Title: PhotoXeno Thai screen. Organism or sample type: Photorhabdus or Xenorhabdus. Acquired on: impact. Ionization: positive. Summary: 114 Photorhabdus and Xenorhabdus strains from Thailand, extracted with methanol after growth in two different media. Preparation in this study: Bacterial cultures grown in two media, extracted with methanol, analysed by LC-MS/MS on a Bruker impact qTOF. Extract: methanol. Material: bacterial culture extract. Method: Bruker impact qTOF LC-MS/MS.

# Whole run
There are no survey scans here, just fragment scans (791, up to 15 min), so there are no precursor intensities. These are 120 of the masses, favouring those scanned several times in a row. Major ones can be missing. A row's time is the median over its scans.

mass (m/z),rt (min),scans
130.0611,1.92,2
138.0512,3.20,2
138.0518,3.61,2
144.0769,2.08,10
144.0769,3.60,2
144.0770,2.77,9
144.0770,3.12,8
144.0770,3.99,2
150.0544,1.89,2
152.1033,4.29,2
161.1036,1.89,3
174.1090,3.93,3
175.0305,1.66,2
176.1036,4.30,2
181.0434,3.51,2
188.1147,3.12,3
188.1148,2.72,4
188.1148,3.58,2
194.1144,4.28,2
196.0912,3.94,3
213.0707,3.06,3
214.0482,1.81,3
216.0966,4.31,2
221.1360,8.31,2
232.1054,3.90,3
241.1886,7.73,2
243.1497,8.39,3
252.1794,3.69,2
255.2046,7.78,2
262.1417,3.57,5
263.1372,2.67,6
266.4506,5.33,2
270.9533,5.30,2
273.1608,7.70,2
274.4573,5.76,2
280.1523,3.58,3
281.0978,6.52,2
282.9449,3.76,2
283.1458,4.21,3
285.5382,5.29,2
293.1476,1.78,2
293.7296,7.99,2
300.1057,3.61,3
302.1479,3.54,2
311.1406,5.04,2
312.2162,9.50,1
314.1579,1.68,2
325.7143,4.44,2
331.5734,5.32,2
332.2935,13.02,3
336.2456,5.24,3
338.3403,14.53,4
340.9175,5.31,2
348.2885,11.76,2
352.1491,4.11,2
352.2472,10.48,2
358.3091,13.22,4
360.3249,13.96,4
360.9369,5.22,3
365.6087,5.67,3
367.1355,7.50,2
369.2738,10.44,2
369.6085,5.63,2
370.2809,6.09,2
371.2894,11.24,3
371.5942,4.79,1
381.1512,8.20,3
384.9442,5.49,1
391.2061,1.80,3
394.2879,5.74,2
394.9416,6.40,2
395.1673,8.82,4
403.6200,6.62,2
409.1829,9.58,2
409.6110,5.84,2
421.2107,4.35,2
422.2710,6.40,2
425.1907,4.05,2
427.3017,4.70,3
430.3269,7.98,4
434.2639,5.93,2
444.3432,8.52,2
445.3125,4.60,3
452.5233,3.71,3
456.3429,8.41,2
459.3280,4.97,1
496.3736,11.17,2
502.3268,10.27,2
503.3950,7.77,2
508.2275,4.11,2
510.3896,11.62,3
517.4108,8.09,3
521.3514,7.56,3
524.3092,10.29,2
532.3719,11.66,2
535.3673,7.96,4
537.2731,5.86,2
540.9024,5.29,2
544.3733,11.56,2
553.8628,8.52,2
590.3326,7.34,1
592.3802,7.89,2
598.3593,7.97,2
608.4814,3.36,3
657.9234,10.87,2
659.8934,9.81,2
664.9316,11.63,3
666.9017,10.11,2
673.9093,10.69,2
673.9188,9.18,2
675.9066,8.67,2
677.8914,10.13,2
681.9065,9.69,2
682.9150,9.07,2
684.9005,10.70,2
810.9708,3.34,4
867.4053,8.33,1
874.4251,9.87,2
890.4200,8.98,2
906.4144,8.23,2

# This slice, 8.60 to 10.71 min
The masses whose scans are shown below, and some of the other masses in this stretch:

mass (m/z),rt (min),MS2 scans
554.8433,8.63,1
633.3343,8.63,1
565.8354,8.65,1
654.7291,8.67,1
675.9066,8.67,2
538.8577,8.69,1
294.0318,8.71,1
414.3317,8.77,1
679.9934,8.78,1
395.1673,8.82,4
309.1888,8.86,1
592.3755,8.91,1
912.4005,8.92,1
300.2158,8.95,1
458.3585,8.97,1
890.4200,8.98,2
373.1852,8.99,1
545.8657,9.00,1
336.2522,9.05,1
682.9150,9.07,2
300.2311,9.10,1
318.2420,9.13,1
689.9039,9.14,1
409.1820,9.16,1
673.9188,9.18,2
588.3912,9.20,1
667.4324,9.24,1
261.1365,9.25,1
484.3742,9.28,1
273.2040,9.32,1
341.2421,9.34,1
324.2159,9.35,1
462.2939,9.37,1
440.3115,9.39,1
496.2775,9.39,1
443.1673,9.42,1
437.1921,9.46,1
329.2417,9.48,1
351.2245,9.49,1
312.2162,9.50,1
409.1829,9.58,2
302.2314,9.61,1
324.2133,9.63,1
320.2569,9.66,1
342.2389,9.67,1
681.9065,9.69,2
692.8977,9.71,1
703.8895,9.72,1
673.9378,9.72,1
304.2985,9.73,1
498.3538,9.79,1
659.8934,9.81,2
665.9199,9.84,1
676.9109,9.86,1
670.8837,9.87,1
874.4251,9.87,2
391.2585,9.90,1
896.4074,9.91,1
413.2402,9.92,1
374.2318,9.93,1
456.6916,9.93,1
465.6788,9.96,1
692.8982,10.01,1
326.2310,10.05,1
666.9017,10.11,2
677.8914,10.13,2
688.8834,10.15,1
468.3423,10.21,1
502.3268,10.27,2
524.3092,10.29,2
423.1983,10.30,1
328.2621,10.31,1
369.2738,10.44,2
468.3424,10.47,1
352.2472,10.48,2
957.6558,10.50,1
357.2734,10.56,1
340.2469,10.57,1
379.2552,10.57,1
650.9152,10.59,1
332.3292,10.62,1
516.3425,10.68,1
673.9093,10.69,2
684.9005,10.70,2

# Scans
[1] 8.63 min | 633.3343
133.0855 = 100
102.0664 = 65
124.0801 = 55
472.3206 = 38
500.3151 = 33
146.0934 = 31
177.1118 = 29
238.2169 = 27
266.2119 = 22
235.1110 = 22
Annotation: Ion formula probably C34H45N6O6+. Another ion of the same compound would help confirm this. (p = 0.67)

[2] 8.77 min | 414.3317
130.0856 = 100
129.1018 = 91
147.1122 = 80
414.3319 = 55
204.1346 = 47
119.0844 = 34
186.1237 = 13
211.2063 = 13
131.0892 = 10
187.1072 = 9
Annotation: Ion C22H44N3O4+, likely [M+H]+ of C22H43N3O4; structure open. (p = 0.88). Likely class: Carboxylic acids and derivatives.
Candidates for C22H43N3O4 [M+H]+, with the chance of each: CCCCCCCCCCCCCC(=O)NCCCCC(NC(=O)CN)C(=O)O (in silico) (8%) | CCCCCCCCCCCCCC(=O)NCC(=O)NC(CCCCN)C(=O)O (in silico) (7%) | something else (85%)

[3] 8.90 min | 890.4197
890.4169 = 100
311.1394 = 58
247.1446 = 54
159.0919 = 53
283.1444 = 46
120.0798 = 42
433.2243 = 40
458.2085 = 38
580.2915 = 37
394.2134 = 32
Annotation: Ion C52H56N7O7+, likely [M+H]+ of C52H55N7O7; structure open. (p = 0.81)

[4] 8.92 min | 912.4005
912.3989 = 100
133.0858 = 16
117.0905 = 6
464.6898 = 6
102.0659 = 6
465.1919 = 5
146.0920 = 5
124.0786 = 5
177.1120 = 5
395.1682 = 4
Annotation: Elutes with scan 3, and together they fit one molecule, C52H55N7O7, as [M+H]+ there and [M+Na]+ here. So this ion is probably C52H55N7NaO7+.

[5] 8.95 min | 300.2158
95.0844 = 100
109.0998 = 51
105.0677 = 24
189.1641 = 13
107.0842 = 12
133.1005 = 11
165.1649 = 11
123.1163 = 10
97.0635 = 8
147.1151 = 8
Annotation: The ion is C16H30NO4+. (p = 0.98)

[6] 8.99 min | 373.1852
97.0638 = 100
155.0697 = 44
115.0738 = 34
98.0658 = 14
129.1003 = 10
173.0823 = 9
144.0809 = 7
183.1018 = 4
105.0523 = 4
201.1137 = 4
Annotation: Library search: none. Candidate ion formulas, none certain: C19H25N4O4+ 0.27.

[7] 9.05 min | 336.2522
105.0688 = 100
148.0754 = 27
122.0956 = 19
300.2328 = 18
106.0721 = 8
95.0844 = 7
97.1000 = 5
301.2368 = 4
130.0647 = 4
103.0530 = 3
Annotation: Ion C20H34NO3+, likely [M+H]+ of C20H33NO3; structure open. (p = 1.00)

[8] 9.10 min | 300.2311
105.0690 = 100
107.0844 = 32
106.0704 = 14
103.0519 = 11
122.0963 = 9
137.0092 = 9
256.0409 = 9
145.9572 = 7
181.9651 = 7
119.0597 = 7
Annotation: Elutes with scan 7, and the two masses fit one molecule, C20H33NO3, as [M+H]+ there and [M+H-2H2O]+ here. The ion is then C20H30NO+.

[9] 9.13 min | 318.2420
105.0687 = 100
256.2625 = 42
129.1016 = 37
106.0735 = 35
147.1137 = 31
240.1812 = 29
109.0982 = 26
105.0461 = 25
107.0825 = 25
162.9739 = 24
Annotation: Ion formula probably C20H32NO2+. Much of the strong signal is not assigned to this ion.

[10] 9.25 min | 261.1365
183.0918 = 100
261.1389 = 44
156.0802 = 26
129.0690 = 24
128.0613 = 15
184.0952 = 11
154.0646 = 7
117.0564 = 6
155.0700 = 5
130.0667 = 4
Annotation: [M+H]+ of C18H16N2; a weak lead is 2,5-dibenzylpyrazine, c1ccc(Cc2cnc(Cc3ccccc3)cn2)cc1 or something close to it. (p = 0.58).
Candidates for C18H16N2 [M+H]+, with the chance of each: 2,5-dibenzylpyrazine, c1ccc(Cc2cnc(Cc3ccccc3)cn2)cc1 (37%) | 4,6-dibenzylpyrimidine, c1ccc(Cc2cc(Cc3ccccc3)ncn2)cc1 (4%) | something else (59%)

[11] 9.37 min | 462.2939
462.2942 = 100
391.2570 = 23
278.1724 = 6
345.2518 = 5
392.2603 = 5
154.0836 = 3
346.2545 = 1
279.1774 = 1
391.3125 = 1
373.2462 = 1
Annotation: Ion C23H41N3NaO5+, likely [M+Na]+ of C23H41N3O5; structure open. Another ion of the same compound would help confirm this. (p = 0.91)

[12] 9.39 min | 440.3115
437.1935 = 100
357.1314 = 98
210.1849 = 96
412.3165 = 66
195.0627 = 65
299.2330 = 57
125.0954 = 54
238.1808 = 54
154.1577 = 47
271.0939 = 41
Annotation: Appears at about the same time as scan 11, and the two masses fit one molecule, C23H41N3O5, as [M+Na]+ there and [M+H]+ here. The ion is then C23H42N3O5+.

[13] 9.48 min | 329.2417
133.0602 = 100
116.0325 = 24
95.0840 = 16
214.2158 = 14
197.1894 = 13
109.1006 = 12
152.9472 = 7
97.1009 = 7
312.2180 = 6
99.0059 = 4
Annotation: Ion C17H33N2O4+, likely [M+H]+ of C17H32N2O4; structure open. (p = 0.97)

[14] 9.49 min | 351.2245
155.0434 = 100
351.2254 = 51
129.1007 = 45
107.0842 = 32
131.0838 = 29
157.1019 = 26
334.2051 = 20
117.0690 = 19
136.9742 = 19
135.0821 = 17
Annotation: Appears at about the same time as scan 13, and together they fit one molecule, C17H32N2O4, as [M+H]+ there and [M+Na]+ here. That would make the ion C17H32N2NaO4+.

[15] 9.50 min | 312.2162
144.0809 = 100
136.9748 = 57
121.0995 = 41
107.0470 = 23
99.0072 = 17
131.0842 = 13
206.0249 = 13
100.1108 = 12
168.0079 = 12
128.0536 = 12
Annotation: Appears at about the same time as scan 13, and the two masses fit one molecule, C17H32N2O4, as [M+H]+ there and [M+H-NH3]+ here. So this ion is probably C17H30NO4+.

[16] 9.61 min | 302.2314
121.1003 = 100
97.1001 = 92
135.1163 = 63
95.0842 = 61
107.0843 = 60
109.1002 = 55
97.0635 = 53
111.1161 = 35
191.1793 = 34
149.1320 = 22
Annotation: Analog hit: FA 14:1 amide of glycine | [M+H]+ | delta +18.0106 | +H2O. Ion formula C16H32NO4+. Suggests water added: a hydrated form, or a less dehydrated ion of the same compound. The link is tentative.

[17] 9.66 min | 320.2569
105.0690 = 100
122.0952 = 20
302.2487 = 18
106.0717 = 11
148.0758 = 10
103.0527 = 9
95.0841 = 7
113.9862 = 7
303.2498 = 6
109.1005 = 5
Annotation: Ion C20H34NO2+, likely [M+H]+ of C20H33NO2; structure open. (p = 0.96)

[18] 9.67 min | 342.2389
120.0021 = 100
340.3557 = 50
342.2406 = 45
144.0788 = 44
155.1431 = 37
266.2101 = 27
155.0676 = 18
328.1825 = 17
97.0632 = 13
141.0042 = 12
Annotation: Appears at about the same time as scan 17, and together they fit one molecule, C20H33NO2, as [M+H]+ there and [M+Na]+ here. The ion is then C20H33NNaO2+.

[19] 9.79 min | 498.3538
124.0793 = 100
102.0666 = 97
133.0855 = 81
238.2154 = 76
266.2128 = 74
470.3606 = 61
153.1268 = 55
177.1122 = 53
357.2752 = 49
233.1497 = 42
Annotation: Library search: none. No confident formula. Neutral losses: CO to 470.3606.

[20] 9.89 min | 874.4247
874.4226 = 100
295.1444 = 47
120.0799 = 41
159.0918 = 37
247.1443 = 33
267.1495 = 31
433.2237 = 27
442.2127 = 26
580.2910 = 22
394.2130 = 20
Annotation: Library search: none. No confident formula.

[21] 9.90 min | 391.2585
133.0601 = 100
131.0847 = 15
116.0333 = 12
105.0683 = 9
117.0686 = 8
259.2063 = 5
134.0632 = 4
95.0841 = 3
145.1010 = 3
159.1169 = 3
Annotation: Ion formula probably C22H35N2O4+. Another ion of the same compound would help confirm this. (p = 0.67)

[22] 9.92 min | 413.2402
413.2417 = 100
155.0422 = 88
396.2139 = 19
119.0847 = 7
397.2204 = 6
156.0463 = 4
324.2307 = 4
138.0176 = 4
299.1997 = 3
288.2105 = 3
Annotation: Ion formula probably C22H34N2NaO4+. (p = 0.70) Likely class: Carboxylic acids and derivatives.

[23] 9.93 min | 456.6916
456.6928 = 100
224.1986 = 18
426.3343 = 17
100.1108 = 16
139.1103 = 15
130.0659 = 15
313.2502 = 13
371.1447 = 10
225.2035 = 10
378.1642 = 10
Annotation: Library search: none. No confident formula. Small ions: 100.1108 C6H14N+.

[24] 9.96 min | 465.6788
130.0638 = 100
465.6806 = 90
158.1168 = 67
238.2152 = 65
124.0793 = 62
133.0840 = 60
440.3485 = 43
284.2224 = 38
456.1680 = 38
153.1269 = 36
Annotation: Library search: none. No confident formula.

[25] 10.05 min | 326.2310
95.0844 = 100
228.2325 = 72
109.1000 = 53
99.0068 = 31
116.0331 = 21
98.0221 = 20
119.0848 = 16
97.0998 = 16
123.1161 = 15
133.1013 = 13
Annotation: Ion C18H32NO4+, likely [M+H]+ of C18H31NO4; structure open. (p = 0.92).
Candidates, with the chance of each: CCCCCCCCCCCCCC(=O)NC(=O)C=CC(=O)O as [M+H]+ (in silico) (8%) | N-Myristoyl Aspartic acid, CCCCCCCCCCCCCC(=O)NC(CC(=O)O)C(=O)O as [M+H-H2O]+ (3%) | something else (89%)

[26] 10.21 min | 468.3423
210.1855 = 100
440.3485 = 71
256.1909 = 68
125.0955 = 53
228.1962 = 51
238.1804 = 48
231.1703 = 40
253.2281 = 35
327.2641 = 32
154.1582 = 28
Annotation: [M+H]+, C25H45N3O5, CCCCC1CC(=O)NC(CC(C)C)C(=O)NC(CC(C)C)C(=O)NC(C(C)(C)C)C(=O)O1, Xefoampeptide D [level 2] A positional isomer or stereoisomer could give the same spectrum.

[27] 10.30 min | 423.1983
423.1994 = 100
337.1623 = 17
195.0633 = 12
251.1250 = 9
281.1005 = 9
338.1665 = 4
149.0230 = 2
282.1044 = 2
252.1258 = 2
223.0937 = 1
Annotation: Ion formula probably C20H32NaO8+. A better scan would help confirm this. (p = 0.60)

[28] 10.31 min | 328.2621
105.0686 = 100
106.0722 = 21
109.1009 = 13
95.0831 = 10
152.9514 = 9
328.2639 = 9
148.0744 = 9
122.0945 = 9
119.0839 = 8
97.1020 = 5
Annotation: Ion formula probably C22H34NO+. (p = 0.54)

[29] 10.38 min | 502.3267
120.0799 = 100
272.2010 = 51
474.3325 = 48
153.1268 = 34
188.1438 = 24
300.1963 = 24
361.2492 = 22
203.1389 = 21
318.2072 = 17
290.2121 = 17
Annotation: Ion C28H44N3O5+, likely [M+H]+ of C28H43N3O5; structure open. (p = 0.99)

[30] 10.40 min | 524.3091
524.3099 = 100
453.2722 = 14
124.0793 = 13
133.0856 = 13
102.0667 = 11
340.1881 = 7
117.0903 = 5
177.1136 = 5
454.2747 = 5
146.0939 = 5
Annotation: Appears at about the same time as scan 29, and together they fit one molecule, C28H43N3O5, as [M+H]+ there and [M+Na]+ here. So this ion is probably C28H43N3NaO5+.

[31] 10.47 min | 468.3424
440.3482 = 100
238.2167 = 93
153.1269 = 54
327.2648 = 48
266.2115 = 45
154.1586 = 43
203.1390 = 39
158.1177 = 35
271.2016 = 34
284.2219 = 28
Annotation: [M+H]+ of C25H45N3O5; a weak lead is Xefoampeptide D, CCCCCC1CC(=O)NC(CC(C)C)C(=O)NC(CC(C)C)C(=O)NC(C(C)C)C(=O)O1 or something close to it. (p = 0.51).
Candidates for C25H45N3O5 [M+H]+, with the chance of each: Xefoampeptide D, CCCCC1CC(=O)NC(CC(C)C)C(=O)NC(CC(C)C)C(=O)NC(C(C)(C)C)C(=O)O1 (13%) | CCCCCCCC1CC(=O)NC(CC(C)C)C(=O)NC(CC(C)C)C(=O)NC(C)C(=O)O1 (in silico) (9%) | something else (78%)

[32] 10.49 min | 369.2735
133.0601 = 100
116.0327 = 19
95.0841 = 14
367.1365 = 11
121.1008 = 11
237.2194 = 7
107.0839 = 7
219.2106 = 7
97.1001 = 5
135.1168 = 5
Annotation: Ion C20H37N2O4+, likely [M+H]+ of C20H36N2O4; structure open. (p = 0.98) Likely class: Carboxylic acids and derivatives.

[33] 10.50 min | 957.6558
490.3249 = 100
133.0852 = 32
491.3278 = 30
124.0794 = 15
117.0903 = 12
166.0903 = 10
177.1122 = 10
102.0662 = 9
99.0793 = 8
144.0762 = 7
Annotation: Appears at about the same time as scan 31, and together they fit one molecule, C25H45N3O5, as [M+H]+ there and [2M+Na]+ here. So this ion is probably C50H90N6NaO10+.

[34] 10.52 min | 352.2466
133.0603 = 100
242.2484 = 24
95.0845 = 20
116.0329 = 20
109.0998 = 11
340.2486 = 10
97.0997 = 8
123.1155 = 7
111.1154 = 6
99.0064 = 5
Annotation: Ion formula probably C20H34NO4+. A better scan would help confirm this. Much of the strong signal is not assigned to this ion.

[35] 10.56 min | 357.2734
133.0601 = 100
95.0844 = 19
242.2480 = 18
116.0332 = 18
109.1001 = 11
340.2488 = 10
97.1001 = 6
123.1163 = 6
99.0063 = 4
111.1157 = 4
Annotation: Ion C19H37N2O4+, likely [M+H]+ of C19H36N2O4; structure open. (p = 1.00) Likely class: Carboxylic acids and derivatives.

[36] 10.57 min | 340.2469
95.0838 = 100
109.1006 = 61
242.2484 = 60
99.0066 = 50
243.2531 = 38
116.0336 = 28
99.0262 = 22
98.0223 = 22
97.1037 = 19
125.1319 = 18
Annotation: Comes out with scan 35, and together they fit one molecule, C19H36N2O4, as [M+H]+ there and [M+H-NH3]+ here. The ion is then C19H34NO4+.

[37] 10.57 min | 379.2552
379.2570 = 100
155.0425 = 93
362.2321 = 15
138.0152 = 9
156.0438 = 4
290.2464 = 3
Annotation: Elutes with scan 35, and the two masses fit one molecule, C19H36N2O4, as [M+H]+ there and [M+Na]+ here. The ion is then C19H36N2NaO4+.
Candidates for C19H36N2O4 [M+Na]+, with the chance of each: 4-amino-4-oxo-2-(pentadecanoylamino)butanoic acid, CCCCCCCCCCCCCCC(=O)NC(CC(N)=O)C(=O)O (in silico) (9%) | something else (91%)

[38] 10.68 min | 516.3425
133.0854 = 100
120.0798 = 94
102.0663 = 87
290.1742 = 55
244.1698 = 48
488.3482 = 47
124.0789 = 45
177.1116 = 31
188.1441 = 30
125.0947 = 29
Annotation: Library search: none. No confident formula. Neutral losses: CO to 488.3482.

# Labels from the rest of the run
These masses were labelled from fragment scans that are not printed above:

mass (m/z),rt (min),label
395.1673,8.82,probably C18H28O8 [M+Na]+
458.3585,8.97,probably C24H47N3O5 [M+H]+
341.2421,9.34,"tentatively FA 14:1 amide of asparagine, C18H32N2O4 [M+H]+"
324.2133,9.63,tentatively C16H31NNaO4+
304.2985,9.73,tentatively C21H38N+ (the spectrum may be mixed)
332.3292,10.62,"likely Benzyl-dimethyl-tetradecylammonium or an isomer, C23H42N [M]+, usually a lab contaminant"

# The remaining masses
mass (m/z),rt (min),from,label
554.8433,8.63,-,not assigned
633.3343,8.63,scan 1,tentatively C34H45N6O6+
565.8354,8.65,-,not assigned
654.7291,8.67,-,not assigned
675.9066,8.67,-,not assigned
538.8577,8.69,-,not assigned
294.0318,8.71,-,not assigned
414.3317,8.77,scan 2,probably C22H43N3O4 [M+H]+
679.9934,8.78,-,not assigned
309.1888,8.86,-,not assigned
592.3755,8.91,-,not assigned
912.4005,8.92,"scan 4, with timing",probably [M+Na]+ of the molecule that gives 890.4200 (C52H55N7O7)
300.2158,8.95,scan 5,C16H30NO4+
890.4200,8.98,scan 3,probably C52H55N7O7 [M+H]+
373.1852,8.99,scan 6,not assigned
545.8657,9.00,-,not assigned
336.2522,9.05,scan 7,probably C20H33NO3 [M+H]+
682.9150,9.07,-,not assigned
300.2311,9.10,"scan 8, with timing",probably [M+H-2H2O]+ of the molecule that gives 336.2522 (C20H33NO3)
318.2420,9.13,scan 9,tentatively C20H32NO2+ (the spectrum may be mixed)
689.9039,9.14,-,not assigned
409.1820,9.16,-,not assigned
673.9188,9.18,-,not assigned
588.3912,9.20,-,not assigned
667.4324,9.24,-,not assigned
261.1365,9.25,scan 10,"tentatively 2,5-dibenzylpyrazine or an isomer, C18H16N2 [M+H]+"
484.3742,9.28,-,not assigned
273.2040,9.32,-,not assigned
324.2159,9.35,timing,probably [M+H-NH3]+ of the molecule that gives 341.2421 (tentatively FA 14:1 amide of asparagine)
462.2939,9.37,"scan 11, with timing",probably [M+Na]+ of the molecule that gives 440.3115 (C23H41N3O5)
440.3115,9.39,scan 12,probably C23H41N3O5 [M+H]+
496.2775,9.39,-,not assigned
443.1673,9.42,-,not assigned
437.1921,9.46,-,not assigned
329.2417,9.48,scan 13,probably C17H32N2O4 [M+H]+
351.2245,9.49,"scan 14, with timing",probably [M+Na]+ of the molecule that gives 329.2417 (C17H32N2O4)
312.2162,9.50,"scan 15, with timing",probably [M+H-NH3]+ of the molecule that gives 329.2417 (C17H32N2O4)
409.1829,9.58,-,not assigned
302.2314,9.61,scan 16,C16H32NO4+
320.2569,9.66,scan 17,probably C20H33NO2 [M+H]+
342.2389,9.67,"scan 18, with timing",probably [M+Na]+ of the molecule that gives 320.2569 (C20H33NO2)
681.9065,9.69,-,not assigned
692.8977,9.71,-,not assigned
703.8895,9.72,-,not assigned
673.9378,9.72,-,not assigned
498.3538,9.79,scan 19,not assigned
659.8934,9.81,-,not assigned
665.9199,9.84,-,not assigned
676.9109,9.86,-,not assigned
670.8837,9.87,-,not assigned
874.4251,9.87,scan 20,not assigned
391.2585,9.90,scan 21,tentatively C22H35N2O4+
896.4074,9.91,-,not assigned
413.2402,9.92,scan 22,tentatively C22H34N2NaO4+
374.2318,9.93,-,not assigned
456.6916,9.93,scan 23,not assigned
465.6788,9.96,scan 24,not assigned
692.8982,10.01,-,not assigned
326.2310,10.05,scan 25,probably C18H31NO4 [M+H]+
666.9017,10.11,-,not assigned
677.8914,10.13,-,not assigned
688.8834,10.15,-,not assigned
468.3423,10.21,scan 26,"putatively Xefoampeptide D or an isomer, C25H45N3O5 [M+H]+"
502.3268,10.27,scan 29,probably C28H43N3O5 [M+H]+
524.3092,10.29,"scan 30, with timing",probably [M+Na]+ of the molecule that gives 502.3268 (C28H43N3O5)
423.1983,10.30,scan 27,tentatively C20H32NaO8+
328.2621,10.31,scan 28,tentatively C22H34NO+
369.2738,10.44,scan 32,probably C20H36N2O4 [M+H]+
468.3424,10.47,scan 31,"tentatively Xefoampeptide D or an isomer, C25H45N3O5 [M+H]+"
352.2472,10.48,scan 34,tentatively C20H34NO4+ (the spectrum may be mixed)
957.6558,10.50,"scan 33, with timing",probably [2M+Na]+ of the molecule that gives 468.3424 (tentatively Xefoampeptide D or an isomer)
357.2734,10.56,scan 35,probably C19H36N2O4 [M+H]+
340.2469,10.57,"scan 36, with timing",probably [M+H-NH3]+ of the molecule that gives 357.2734 (C19H36N2O4)
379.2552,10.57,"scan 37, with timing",probably [M+Na]+ of the molecule that gives 357.2734 (C19H36N2O4)
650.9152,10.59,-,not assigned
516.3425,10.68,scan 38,not assigned
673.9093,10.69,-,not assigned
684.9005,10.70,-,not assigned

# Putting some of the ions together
- At 8.98 min, 2 masses probably come from one molecule, C52H55N7O7: 890.4200 [M+H]+ and 912.4005 [M+Na]+.
- At 9.05 min, 2 masses probably come from one molecule, C20H33NO3: 336.2522 [M+H]+ and 300.2311 [M+H-2H2O]+.
- At 9.34 min, 2 masses probably come from one molecule, tentatively FA 14:1 amide of asparagine (C18H32N2O4): 341.2421 [M+H]+ and 324.2159 [M+H-NH3]+.
- At 9.39 min, 2 masses probably come from one molecule, C23H41N3O5: 440.3115 [M+H]+ and 462.2939 [M+Na]+.
- At 9.48 min, 3 masses probably come from one molecule, C17H32N2O4: 329.2417 [M+H]+, 351.2245 [M+Na]+ and 312.2162 [M+H-NH3]+.
- At 9.66 min, 2 masses probably come from one molecule, C20H33NO2: 320.2569 [M+H]+ and 342.2389 [M+Na]+.
- At 10.27 min, 2 masses probably come from one molecule, C28H43N3O5: 502.3268 [M+H]+ and 524.3092 [M+Na]+.
- At 10.47 min, 2 masses probably come from one molecule, tentatively Xefoampeptide D or an isomer (C25H45N3O5): 468.3424 [M+H]+ and 957.6558 [2M+Na]+.
- At 10.56 min, 3 masses probably come from one molecule, C19H36N2O4: 357.2734 [M+H]+, 379.2552 [M+Na]+ and 340.2469 [M+H-NH3]+.